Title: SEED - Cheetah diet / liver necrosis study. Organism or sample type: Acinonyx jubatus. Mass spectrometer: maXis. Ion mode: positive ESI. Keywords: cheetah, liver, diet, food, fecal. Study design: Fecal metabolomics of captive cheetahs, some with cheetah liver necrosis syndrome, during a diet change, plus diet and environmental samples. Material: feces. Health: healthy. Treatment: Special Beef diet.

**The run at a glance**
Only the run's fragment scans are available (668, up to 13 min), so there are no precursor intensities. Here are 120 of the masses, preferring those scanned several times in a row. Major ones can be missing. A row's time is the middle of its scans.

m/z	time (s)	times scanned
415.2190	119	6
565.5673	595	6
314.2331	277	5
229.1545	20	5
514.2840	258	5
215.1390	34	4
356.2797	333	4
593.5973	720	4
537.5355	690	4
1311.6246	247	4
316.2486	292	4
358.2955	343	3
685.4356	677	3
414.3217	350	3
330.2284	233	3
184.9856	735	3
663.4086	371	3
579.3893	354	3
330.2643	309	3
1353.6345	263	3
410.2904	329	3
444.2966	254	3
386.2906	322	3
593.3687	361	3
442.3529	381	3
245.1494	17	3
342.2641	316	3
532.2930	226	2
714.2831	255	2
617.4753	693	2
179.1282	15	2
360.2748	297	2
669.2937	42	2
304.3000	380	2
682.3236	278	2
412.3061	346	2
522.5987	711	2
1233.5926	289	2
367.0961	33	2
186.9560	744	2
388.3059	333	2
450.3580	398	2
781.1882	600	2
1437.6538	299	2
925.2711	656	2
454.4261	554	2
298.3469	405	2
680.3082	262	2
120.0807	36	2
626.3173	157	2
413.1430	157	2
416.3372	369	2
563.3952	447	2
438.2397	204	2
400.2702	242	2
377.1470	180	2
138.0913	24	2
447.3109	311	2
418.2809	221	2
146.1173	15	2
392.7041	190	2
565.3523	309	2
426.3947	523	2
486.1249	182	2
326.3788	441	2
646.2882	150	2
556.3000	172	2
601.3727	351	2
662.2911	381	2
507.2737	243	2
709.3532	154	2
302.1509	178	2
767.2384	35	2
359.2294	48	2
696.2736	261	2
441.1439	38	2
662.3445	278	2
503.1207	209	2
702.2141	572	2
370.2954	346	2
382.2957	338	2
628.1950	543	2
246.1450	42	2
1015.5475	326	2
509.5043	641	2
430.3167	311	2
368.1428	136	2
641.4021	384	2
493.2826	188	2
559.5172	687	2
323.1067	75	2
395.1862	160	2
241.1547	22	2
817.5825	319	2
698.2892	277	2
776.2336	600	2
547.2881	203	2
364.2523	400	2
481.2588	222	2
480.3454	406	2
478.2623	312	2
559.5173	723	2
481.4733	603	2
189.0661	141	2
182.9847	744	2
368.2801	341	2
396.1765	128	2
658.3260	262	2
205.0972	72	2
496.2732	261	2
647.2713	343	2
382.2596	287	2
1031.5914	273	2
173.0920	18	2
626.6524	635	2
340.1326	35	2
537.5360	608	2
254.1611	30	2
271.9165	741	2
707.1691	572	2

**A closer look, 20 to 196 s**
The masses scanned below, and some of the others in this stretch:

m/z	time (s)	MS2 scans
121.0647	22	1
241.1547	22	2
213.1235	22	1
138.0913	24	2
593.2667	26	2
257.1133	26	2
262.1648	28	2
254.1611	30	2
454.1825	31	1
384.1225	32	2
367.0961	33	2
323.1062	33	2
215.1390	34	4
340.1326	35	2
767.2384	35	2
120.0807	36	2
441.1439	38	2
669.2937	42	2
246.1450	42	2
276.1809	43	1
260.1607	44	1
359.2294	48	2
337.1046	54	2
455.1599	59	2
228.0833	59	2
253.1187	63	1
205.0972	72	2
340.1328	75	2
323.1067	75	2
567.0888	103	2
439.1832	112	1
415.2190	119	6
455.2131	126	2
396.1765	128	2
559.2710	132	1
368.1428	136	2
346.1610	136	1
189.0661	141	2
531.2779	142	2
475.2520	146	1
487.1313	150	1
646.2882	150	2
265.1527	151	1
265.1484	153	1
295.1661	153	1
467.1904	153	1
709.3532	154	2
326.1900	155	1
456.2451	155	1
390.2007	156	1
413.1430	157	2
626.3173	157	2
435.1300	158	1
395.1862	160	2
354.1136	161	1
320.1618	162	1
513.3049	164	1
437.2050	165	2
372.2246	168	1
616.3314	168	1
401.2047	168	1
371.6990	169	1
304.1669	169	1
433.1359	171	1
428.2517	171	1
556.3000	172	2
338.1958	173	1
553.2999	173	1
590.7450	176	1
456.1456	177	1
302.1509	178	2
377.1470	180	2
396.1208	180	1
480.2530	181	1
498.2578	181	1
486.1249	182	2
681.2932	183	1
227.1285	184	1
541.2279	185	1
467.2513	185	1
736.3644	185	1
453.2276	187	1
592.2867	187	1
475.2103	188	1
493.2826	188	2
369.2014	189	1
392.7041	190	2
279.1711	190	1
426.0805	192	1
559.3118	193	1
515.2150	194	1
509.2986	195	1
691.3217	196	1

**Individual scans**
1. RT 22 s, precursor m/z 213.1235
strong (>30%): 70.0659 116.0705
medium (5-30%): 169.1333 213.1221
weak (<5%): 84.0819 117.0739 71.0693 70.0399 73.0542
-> Likely Pro-Pro, O=C(O)C1CCCN1C(=O)C1CCCN1 or a close isomer (C10H16N2O3, [M+H]+). Confidence 0.73. Likely class: Carboxylic acids and derivatives.
Peak assignments: 70.0659 C4H8N+ loss of C6H9NO3; 116.0705 C5H10NO2+ loss of C5H7NO; 169.1333 C9H17N2O+ loss of CO2; 213.1221 C10H17N2O3+ (precursor)

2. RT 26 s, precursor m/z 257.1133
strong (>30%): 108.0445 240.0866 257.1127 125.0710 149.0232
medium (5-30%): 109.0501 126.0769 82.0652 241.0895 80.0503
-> Tentatively 1-(beta-Ribofuranosyl)-1,4-dihydronicotinamide, NC(=O)C1=CN(C2OC(CO)C(O)C2O)C=CC1 (C11H16N2O5, [M+H]+). Confidence 0.56.
Structure candidates for C11H16N2O5 [M+H]+, most likely first: 1-(beta-Ribofuranosyl)-1,4-dihydronicotinamide, NC(=O)C1=CN(C2OC(CO)C(O)C2O)C=CC1 (56%); NC(=O)C1=CN(C2(O)COC(CO)C2O)C=CC1 (3%); something else (41%)
Peak assignments: 80.0503 C5H6N+ loss of C6H11NO5; 82.0652 C5H8N+ loss of C6H9NO5; 108.0445 C6H6NO+ loss of C5H11NO4; 125.0710 C6H9N2O+ loss of C5H8O4; 149.0232 C8H5O3+; 240.0866 C11H14NO5+ loss of NH3; 257.1127 C11H17N2O5+ (precursor)

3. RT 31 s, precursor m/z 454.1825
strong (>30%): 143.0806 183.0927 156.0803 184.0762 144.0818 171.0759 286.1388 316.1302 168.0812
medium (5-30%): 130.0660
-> Small ions: 171.0759 C7H11N2O3+, 156.0803 C11H10N+, 130.0660 C9H8N+. No formula scored well. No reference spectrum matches.

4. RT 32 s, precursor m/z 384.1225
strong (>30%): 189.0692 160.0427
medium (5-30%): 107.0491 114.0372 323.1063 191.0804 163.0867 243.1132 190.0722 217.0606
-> [M+H]+ of C16H21N3O6S; a weak lead is amoxicilloic acid, CC1(C)SC(C(NC(=O)C(N)c2ccc(O)cc2)C(=O)O)NC1C(=O)O or something close to it. Confidence 0.59.
Peak assignments: 107.0491 C7H7O+; 114.0372 C5H8NS+; 160.0427 C6H10NO2S+; 163.0867 C9H11N2O+; 217.0606 C11H9N2O3+ loss of C5H13NO3S; 243.1132 C14H15N2O2+ loss of C2H7NO4S; 323.1063 C15H19N2O4S+ loss of CH3NO2

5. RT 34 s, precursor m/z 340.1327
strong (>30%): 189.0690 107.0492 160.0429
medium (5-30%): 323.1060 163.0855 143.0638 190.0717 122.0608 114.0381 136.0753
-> Tentatively CC1(C)SC(CNC(=O)C(N)c2ccc(O)cc2)NC1C(=O)O (C15H21N3O4S, [M+H]+). Confidence 0.62. Likely class: Carboxylic acids and derivatives.
Structure candidates for C15H21N3O4S [M+H]+, most likely first: CC1(C)SC(CNC(=O)C(N)c2ccc(O)cc2)NC1C(=O)O (62%); something else (38%)
Peak assignments: 107.0492 C7H7O+; 114.0381 C5H8NS+; 122.0608 C7H8NO+; 136.0753 C8H10NO+; 143.0638 C6H11N2S+ loss of C9H11NO4; 160.0429 C6H10NO2S+ loss of C9H12N2O2; 189.0690 C7H13N2O2S+ loss of C8H9NO2; 323.1060 C15H19N2O4S+ loss of NH3

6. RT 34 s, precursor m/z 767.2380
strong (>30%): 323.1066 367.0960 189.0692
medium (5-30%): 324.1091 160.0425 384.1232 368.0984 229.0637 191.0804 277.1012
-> Elutes with scan 4, and together they fit one molecule, C16H21N3O6S, as [M+H]+ there and [2M+H]+ here. That would make the ion C32H43N6O12S2+.
Peak assignments: 160.0425 C6H10NO2S+

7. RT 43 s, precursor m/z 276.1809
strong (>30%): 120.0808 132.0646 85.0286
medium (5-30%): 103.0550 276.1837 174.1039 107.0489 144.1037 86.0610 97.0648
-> Likely the lipid CAR 6:0;O (C13H25NO5, [M+H]+). Confidence 0.71.
Peak assignments: 85.0286 C4H5O2+ loss of C9H21NO3; 86.0610 C4H8NO+ loss of C9H18O4; 97.0648 C6H9O+ loss of C7H17NO4; 103.0550 C8H7+; 107.0489 C7H7O+; 120.0808 C8H10N+; 174.1039 C12H14O+•; 276.1837 C13H26NO5+ (precursor)

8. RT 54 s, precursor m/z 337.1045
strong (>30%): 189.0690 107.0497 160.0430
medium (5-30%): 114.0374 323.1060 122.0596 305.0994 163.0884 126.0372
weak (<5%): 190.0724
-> Small ions: 107.0497 C7H7O+. Formula candidates: C16H21N2O2S2+ 0.35. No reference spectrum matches.

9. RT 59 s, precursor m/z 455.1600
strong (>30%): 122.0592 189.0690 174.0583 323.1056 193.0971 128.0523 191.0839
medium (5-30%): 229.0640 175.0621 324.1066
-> C19H27N4O7S+; most likely C19H26N4O7S as [M+H]+. No structure assigned. Confidence 0.82.
Structure candidates for C19H26N4O7S [M+H]+, most likely first: CC(N)C(=O)NC(C(=O)NC(C(=O)O)C1NC(C(=O)O)C(C)(C)S1)c1ccc(O)cc1 (in silico) (10%); something else (90%)
Peak assignments: 122.0592 C5H6N4+•; 128.0523 C6H10NS+; 174.0583 C7H12NO2S+; 189.0690 C7H13N2O2S+; 193.0971 C10H13N2O2+; 323.1056 C15H19N2O4S+ loss of C4H8N2O3

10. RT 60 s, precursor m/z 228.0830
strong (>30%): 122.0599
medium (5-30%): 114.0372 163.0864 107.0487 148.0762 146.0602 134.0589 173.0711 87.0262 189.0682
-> No formula scored well. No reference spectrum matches.

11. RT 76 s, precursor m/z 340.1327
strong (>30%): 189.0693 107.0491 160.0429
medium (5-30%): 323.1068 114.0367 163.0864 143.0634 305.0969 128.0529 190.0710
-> Tentatively CC1(C)SC(CNC(=O)C(N)c2ccc(O)cc2)NC1C(=O)O (C15H21N3O4S, [M+H]+). Confidence 0.63. Likely class: Carboxylic acids and derivatives.
Structure candidates for C15H21N3O4S [M+H]+, most likely first: CC1(C)SC(CNC(=O)C(N)c2ccc(O)cc2)NC1C(=O)O (63%); something else (37%)
Peak assignments: 107.0491 C7H7O+; 114.0367 C5H8NS+; 128.0529 C6H10NS+; 143.0634 C6H11N2S+ loss of C9H11NO4; 160.0429 C6H10NO2S+ loss of C9H12N2O2; 163.0864 C9H11N2O+ loss of C6H11NO3S; 189.0693 C7H13N2O2S+ loss of C8H9NO2; 305.0969 C15H17N2O3S+ loss of H2O + NH3; 323.1068 C15H19N2O4S+ loss of NH3

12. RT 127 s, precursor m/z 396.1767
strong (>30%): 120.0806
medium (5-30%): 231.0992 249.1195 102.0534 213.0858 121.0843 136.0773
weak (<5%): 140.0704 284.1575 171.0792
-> [M+H]+ of C18H25N3O7; a weak lead is Phe-Glu-Thr, CC(O)C(NC(=O)C(CCC(=O)O)NC(=O)C(N)Cc1ccccc1)C(=O)O or something close to it. Confidence 0.52.
Structure candidates for C18H25N3O7 [M+H]+, most likely first: Phe-Glu-Thr, CC(O)C(NC(=O)C(CCC(=O)O)NC(=O)C(N)Cc1ccccc1)C(=O)O (29%); Glu-Phe-Thr, CC(O)C(NC(=O)C(Cc1ccccc1)NC(=O)C(N)CCC(=O)O)C(=O)O (20%); something else (51%)
Peak assignments: 120.0806 C8H10N+; 140.0704 C7H10NO2+

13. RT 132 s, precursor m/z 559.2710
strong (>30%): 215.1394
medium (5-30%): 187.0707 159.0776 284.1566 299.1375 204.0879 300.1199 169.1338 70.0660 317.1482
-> C23H39N6O10+; most likely C23H38N6O10 as [M+H]+. No structure assigned. Confidence 0.89. Likely class: Polypeptides.
Peak assignments: 70.0660 C4H8N+; 159.0776 C6H11N2O3+; 169.1338 C9H17N2O+; 187.0707 C7H11N2O4+; 215.1394 C10H19N2O3+; 284.1566 C8H22N5O6+; 300.1199 C12H18N3O6+

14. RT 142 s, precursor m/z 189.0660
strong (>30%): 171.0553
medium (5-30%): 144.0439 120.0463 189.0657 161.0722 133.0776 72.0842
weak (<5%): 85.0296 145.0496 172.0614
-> Ion formula probably C10H9N2O2+. This spectrum alone may not be enough to confirm it. Confidence 0.81.
Peak assignments: 144.0439 C9H6NO+ loss of CH3NO; 171.0553 C10H7N2O+ loss of H2O; 189.0657 C10H9N2O2+ (precursor)

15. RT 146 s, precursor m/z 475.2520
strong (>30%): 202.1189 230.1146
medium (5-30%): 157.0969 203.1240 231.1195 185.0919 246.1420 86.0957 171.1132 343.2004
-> Ion formula probably C19H35N6O8+. Confidence 0.54.
Peak assignments: 86.0957 C5H12N+; 157.0969 C7H13N2O2+; 171.1132 C8H15N2O2+; 185.0919 C8H13N2O3+; 202.1189 C8H16N3O3+; 230.1146 C9H16N3O4+

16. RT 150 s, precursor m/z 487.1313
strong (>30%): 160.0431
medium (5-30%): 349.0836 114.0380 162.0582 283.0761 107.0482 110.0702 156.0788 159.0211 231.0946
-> Ion formula probably C19H27N4O7S2+. Confidence 0.69.
Peak assignments: 114.0380 C5H8NS+; 160.0431 C6H10NO2S+; 162.0582 C6H12NO2S+; 283.0761 C12H15N2O4S+; 349.0836 C8H21N4O7S2+ loss of C11H6

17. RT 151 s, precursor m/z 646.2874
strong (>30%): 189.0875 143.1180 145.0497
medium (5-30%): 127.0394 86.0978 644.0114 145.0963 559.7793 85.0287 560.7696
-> Small ions: 143.1180 C7H15N2O+, 127.0394 C6H7O3+, 85.0287 C4H5O2+. No formula scored well. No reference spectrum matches.

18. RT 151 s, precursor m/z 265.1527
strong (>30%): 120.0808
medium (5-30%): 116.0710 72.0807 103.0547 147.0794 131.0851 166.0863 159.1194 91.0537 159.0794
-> Small ions: 131.0851 C10H11+, 120.0808 C8H10N+, 116.0710 C5H10NO2+, 91.0537 C7H7+, 72.0807 C4H10N+. No formula scored well. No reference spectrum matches.

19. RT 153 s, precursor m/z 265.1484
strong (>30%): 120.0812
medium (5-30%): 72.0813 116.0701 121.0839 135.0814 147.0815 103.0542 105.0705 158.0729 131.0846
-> Small ions: 120.0812 C8H10N+, 116.0701 C5H10NO2+, 105.0705 C8H9+, 103.0542 C8H7+, 72.0813 C4H10N+. No formula scored well. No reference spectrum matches.

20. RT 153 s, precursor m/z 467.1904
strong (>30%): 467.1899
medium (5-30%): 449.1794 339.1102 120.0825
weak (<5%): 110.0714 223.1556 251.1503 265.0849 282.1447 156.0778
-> Losses from the precursor: H2O to 449.1794. Small ions: 110.0714 C5H8N3+. Formula candidates: C22H26F3N4O4+ 0.38. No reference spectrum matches.

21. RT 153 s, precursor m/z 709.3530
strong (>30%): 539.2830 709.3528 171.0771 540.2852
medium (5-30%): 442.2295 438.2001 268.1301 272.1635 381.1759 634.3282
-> Ion formula probably C31H49N8O11+. Confidence 0.67.
Peak assignments: 171.0771 C7H11N2O3+; 438.2001 C19H28N5O7+; 539.2830 C24H39N6O8+ loss of C7H10N2O3; 709.3528 C31H49N8O11+ (precursor)

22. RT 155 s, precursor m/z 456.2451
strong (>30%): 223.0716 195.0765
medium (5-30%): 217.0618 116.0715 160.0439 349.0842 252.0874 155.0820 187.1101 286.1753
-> Ion formula probably C20H34N5O7+. This spectrum alone may not be enough to confirm it. Confidence 0.77.
Peak assignments: 116.0715 C5H10NO2+; 155.0820 C7H11N2O2+; 187.1101 C11H13N3+•; 195.0765 C9H11N2O3+; 217.0618 C11H9N2O3+; 223.0716 C10H11N2O4+; 252.0874 C12H14NO5+; 286.1753 C13H24N3O4+ loss of C7H10N2O3

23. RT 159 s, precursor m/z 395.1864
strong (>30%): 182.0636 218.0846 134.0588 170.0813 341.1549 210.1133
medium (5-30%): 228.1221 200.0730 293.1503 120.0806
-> Losses from the precursor: 3 H2O to 341.1549. Small ions: 170.0813 C8H12NO3+, 120.0806 C8H10N+. No formula scored well. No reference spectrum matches.

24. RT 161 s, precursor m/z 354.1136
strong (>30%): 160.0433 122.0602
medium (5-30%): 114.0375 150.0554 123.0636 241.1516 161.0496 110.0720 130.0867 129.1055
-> Ion formula probably C15H20N3O5S+. Confidence 0.54.
Peak assignments: 110.0720 C5H8N3+; 114.0375 C5H8NS+; 122.0602 C7H8NO+; 130.0867 C6H12NO2+; 150.0554 C8H8NO2+; 160.0433 C6H10NO2S+ loss of C9H10N2O3

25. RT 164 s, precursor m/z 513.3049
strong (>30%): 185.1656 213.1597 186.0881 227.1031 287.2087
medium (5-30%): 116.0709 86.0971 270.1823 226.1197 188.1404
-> C23H41N6O7+; most likely C23H40N6O7 as [M+H]+. No structure assigned. Confidence 0.86.
Peak assignments: 86.0971 C5H12N+; 116.0709 C5H10NO2+; 185.1656 C10H21N2O+; 186.0881 C7H12N3O3+; 188.1404 C8H18N3O2+; 213.1597 C11H21N2O2+; 226.1197 C10H16N3O3+; 227.1031 C10H15N2O4+; 270.1823 C13H24N3O3+; 287.2087 C13H27N4O3+

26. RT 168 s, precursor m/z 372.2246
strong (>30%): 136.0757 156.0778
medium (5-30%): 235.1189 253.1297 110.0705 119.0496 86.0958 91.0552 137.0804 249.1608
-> Small ions: 136.0757 C8H10NO+, 86.0958 C5H12N+. No formula scored well. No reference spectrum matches.

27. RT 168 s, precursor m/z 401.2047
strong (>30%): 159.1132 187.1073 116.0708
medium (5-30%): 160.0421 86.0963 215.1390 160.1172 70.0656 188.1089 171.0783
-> Small ions: 159.1132 C7H15N2O2+, 116.0708 C5H10NO2+, 86.0963 C5H12N+, 70.0656 C4H8N+. No formula scored well. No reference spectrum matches.

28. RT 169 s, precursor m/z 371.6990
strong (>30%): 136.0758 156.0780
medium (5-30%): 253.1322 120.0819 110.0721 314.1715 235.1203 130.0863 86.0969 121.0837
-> Small ions: 136.0758 C8H10NO+, 130.0863 C6H12NO2+, 86.0969 C5H12N+. No formula scored well. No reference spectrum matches.

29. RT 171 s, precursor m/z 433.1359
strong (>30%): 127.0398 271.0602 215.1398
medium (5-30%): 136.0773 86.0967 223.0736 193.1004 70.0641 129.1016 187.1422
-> Small ions: 127.0398 C6H7O3+, 86.0967 C5H12N+. No formula scored well. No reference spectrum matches.

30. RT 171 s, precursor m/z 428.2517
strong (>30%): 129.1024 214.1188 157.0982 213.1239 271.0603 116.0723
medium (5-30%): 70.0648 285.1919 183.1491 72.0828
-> [M+H]+ of C19H33N5O6; a weak lead is CC(C)C(NC(=O)CN)C(=O)NCC(=O)NC(C(=O)N1CCCC1C(=O)O)C(C)C or something close to it. Confidence 0.59. Likely class: Polypeptides.
Peak assignments: 70.0648 C4H8N+; 129.1024 C6H13N2O+; 157.0982 C7H13N2O2+; 183.1491 C10H19N2O+; 213.1239 C10H17N2O3+; 214.1188 C9H16N3O3+; 285.1919 C13H25N4O3+ loss of C6H9NO3

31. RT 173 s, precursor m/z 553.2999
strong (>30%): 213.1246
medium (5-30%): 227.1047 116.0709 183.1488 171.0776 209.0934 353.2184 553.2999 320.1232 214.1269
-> Small ions: 116.0709 C5H10NO2+. No formula scored well. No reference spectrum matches.

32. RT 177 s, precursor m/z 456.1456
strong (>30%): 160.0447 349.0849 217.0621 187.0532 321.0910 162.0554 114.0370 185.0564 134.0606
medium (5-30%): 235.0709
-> Ion formula probably C19H26N3O8S+. Confidence 0.65.
Peak assignments: 114.0370 C5H8NS+; 134.0606 C8H8NO+; 162.0554 C9H8NO2+; 185.0564 C7H9N2O4+; 187.0532 C7H11N2O2S+; 235.0709 C11H11N2O4+; 321.0910 C15H17N2O4S+ loss of C4H9NO4; 349.0849 C16H17N2O5S+ loss of C3H9NO3

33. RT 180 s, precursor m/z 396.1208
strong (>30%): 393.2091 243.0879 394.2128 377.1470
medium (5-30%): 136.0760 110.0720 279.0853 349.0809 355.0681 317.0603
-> Small ions: 136.0760 C8H10NO+. No formula scored well. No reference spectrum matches.

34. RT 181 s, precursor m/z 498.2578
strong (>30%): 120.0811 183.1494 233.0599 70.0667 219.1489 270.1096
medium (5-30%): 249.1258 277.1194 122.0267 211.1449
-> Small ions: 120.0811 C8H10N+. Formula candidates: C25H37N3NaO6+ 0.09. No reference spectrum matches.

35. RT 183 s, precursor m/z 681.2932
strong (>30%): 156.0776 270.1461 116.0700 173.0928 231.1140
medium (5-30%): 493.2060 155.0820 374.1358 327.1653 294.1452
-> Small ions: 155.0820 C7H11N2O2+, 116.0700 C5H10NO2+. No formula scored well. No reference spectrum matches.

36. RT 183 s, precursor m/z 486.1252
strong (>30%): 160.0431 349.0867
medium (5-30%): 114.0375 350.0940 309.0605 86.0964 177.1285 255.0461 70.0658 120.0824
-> Small ions: 86.0964 C5H12N+, 70.0658 C4H8N+. No formula scored well. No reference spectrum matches.

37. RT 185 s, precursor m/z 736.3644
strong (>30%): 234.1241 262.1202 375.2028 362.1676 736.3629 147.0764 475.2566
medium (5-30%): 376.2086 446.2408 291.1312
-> Small ions: 147.0764 C5H11N2O3+. No formula scored well. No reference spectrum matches.

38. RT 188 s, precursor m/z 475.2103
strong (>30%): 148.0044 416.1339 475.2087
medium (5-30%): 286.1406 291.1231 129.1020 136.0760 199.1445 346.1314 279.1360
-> C19H36N2NaO8S+; most likely C19H36N2O8S as [M+Na]+. No structure assigned. Another ion of the same compound would help confirm this. Confidence 0.77.
Peak assignments: 129.1020 C6H13N2O+; 136.0760 C8H10NO+; 148.0044 C2H7NNaO3S+; 199.1445 C10H19N2O2+; 286.1406 C14H22O6+•; 416.1339 C16H27NNaO8S+ loss of C3H9N; 475.2087 C19H36N2NaO8S+ (precursor)

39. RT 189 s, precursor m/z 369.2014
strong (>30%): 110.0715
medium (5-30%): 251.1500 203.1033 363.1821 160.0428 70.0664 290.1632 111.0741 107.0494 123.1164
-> Small ions: 123.1164 C9H15+, 110.0715 C5H8N3+, 107.0494 C7H7O+. No formula scored well. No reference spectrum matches.

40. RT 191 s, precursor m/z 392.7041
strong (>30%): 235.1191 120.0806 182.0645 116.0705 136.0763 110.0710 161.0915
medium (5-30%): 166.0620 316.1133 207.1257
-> Small ions: 161.0915 C6H13N2O3+, 136.0763 C8H10NO+, 120.0806 C8H10N+, 116.0705 C5H10NO2+, 110.0710 C5H8N3+. No formula scored well. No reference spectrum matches.

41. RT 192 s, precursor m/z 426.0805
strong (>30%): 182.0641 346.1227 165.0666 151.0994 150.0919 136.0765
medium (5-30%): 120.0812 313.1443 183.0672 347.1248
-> C17H20N3O6S2+; most likely C17H19N3O6S2 as [M+H]+. No structure assigned. Confidence 0.75.
Peak assignments: 120.0812 C8H10N+; 136.0765 C8H10NO+; 150.0919 C9H12NO+; 151.0994 C9H13NO+•; 165.0666 C8H9N2O2+; 182.0641 C9H12NOS+; 346.1227 C17H20N3O3S+ loss of SO3

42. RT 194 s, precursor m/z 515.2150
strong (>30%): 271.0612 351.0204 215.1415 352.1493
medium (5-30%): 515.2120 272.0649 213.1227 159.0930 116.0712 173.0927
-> C25H31N4O8+; most likely C25H30N4O8 as [M+H]+. No structure assigned. This scan alone may not settle the call. Confidence 0.79.
Structure candidates for C25H30N4O8 [M+H]+, most likely first: NC(CC(=O)O)C(=O)NC(Cc1ccccc1)C(=O)NC(CO)C(=O)NC(Cc1ccccc1)C(=O)O (in silico) (12%); NC(Cc1ccccc1)C(=O)NC(CC(=O)O)C(=O)NC(CO)C(=O)NC(Cc1ccccc1)C(=O)O (in silico) (4%); something else (84%)
Peak assignments: 116.0712 C5H10NO2+; 173.0927 C7H13N2O3+; 213.1227 C10H17N2O3+; 215.1415 C13H17N3+•; 352.1493 C16H22N3O6+ loss of C9H9NO2; 515.2120 C25H31N4O8+ (precursor)

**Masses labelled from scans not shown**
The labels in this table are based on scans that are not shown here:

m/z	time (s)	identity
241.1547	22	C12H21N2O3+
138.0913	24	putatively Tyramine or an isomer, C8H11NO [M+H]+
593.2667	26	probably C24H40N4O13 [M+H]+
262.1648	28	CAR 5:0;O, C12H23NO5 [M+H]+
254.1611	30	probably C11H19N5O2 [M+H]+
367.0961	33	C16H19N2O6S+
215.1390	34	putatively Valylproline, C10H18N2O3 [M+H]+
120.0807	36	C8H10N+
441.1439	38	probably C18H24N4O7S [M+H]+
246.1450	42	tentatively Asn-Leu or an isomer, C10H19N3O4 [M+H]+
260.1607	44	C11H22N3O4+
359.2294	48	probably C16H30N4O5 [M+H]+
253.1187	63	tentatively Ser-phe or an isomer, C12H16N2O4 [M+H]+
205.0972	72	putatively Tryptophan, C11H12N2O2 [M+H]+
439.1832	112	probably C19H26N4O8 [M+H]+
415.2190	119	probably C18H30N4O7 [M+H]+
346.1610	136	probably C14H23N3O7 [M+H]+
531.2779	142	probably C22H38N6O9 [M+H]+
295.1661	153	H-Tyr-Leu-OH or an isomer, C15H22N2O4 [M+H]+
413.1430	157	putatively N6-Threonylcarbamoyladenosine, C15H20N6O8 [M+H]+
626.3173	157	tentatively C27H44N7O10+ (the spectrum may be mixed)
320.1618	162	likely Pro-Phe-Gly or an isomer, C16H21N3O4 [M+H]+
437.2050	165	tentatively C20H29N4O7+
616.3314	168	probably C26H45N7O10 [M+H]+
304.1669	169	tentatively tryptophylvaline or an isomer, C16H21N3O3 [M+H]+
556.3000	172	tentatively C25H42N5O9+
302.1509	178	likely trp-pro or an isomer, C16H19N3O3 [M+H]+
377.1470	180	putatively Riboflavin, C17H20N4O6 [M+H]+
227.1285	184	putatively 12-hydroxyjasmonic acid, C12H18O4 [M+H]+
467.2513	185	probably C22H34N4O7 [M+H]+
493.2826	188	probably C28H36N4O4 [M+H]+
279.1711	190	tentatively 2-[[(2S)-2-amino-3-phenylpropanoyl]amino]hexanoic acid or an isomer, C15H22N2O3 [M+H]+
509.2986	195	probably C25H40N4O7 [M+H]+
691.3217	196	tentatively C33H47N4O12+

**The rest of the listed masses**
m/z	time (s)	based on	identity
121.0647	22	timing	probably [M+H-NH3]+ of the molecule that gives 138.0913 (putatively Tyramine or an isomer)
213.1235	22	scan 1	likely Pro-Pro or an isomer, C10H16N2O3 [M+H]+
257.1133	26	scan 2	tentatively 1-(beta-Ribofuranosyl)-1,4-dihydronicotinamide, C11H16N2O5 [M+H]+
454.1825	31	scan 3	unknown
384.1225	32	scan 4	tentatively amoxicilloic acid or an isomer, C16H21N3O6S [M+H]+
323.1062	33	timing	probably [M+H-NH3]+ of the molecule that gives 340.1326 (tentatively CC1(C)SC(CNC(=O)C(N)c2ccc(O)cc2)NC1C(=O)O)
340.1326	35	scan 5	tentatively CC1(C)SC(CNC(=O)C(N)c2ccc(O)cc2)NC1C(=O)O, C15H21N3O4S [M+H]+
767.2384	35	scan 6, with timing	probably [2M+H]+ of the molecule that gives 384.1225 (tentatively amoxicilloic acid or an isomer)
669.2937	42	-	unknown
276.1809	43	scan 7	likely CAR 6:0;O, C13H25NO5 [M+H]+
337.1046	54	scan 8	unknown
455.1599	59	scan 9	probably C19H26N4O7S [M+H]+
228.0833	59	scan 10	unknown
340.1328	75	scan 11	tentatively CC1(C)SC(CNC(=O)C(N)c2ccc(O)cc2)NC1C(=O)O, C15H21N3O4S [M+H]+
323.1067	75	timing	probably [M+H-NH3]+ of the molecule that gives 340.1328 (tentatively CC1(C)SC(CNC(=O)C(N)c2ccc(O)cc2)NC1C(=O)O)
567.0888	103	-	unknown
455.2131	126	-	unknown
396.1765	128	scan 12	tentatively Phe-Glu-Thr or an isomer, C18H25N3O7 [M+H]+
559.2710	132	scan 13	probably C23H38N6O10 [M+H]+
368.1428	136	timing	probably [M+Na]+ of the molecule that gives 346.1610 (C14H23N3O7)
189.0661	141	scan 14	tentatively C10H9N2O2+
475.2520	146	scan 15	tentatively C19H35N6O8+
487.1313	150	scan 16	tentatively C19H27N4O7S2+
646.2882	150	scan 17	unknown
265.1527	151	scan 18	unknown
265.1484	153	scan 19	unknown
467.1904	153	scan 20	unknown
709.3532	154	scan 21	tentatively C31H49N8O11+
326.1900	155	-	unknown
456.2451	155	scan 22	tentatively C20H34N5O7+
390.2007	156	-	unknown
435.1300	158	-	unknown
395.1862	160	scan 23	unknown
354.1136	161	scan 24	tentatively C15H20N3O5S+
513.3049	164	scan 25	probably C23H40N6O7 [M+H]+
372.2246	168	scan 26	unknown
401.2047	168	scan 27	unknown
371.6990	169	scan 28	unknown
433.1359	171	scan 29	unknown
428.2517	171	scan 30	tentatively CC(C)C(NC(=O)CN)C(=O)NCC(=O)NC(C(=O)N1CCCC1C(=O)O)C(C)C or an isomer, C19H33N5O6 [M+H]+
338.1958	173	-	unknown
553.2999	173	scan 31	unknown
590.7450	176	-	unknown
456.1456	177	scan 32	tentatively C19H26N3O8S+
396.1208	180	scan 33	unknown
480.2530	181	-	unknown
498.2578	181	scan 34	unknown
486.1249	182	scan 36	unknown
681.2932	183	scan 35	unknown
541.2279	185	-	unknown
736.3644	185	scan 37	unknown
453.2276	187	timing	probably [M+H]+ of the molecule that gives 475.2103 (C19H36N2O8S)
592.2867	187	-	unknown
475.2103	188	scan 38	probably C19H36N2O8S [M+Na]+
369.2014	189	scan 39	unknown
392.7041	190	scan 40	unknown
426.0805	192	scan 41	probably C17H19N3O6S2 [M+H]+
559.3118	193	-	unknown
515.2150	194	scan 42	probably C25H30N4O8 [M+H]+

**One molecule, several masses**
- At 24 s, 2 masses probably come from one molecule, putatively Tyramine or an isomer (C8H11NO): 138.0913 [M+H]+ and 121.0647 [M+H-NH3]+.
- At 32 s, 2 masses probably come from one molecule, tentatively amoxicilloic acid or an isomer (C16H21N3O6S): 384.1225 [M+H]+ and 767.2384 [2M+H]+.
- At 35 s, 2 masses probably come from one molecule, tentatively CC1(C)SC(CNC(=O)C(N)c2ccc(O)cc2)NC1C(=O)O (C15H21N3O4S): 340.1326 [M+H]+ and 323.1062 [M+H-NH3]+.
- At 75 s, 2 masses probably come from one molecule, tentatively CC1(C)SC(CNC(=O)C(N)c2ccc(O)cc2)NC1C(=O)O (C15H21N3O4S): 340.1328 [M+H]+ and 323.1067 [M+H-NH3]+.
- At 136 s, 2 masses probably come from one molecule, C14H23N3O7: 346.1610 [M+H]+ and 368.1428 [M+Na]+.
- At 188 s, 2 masses probably come from one molecule, C19H36N2O8S: 475.2103 [M+Na]+ and 453.2276 [M+H]+.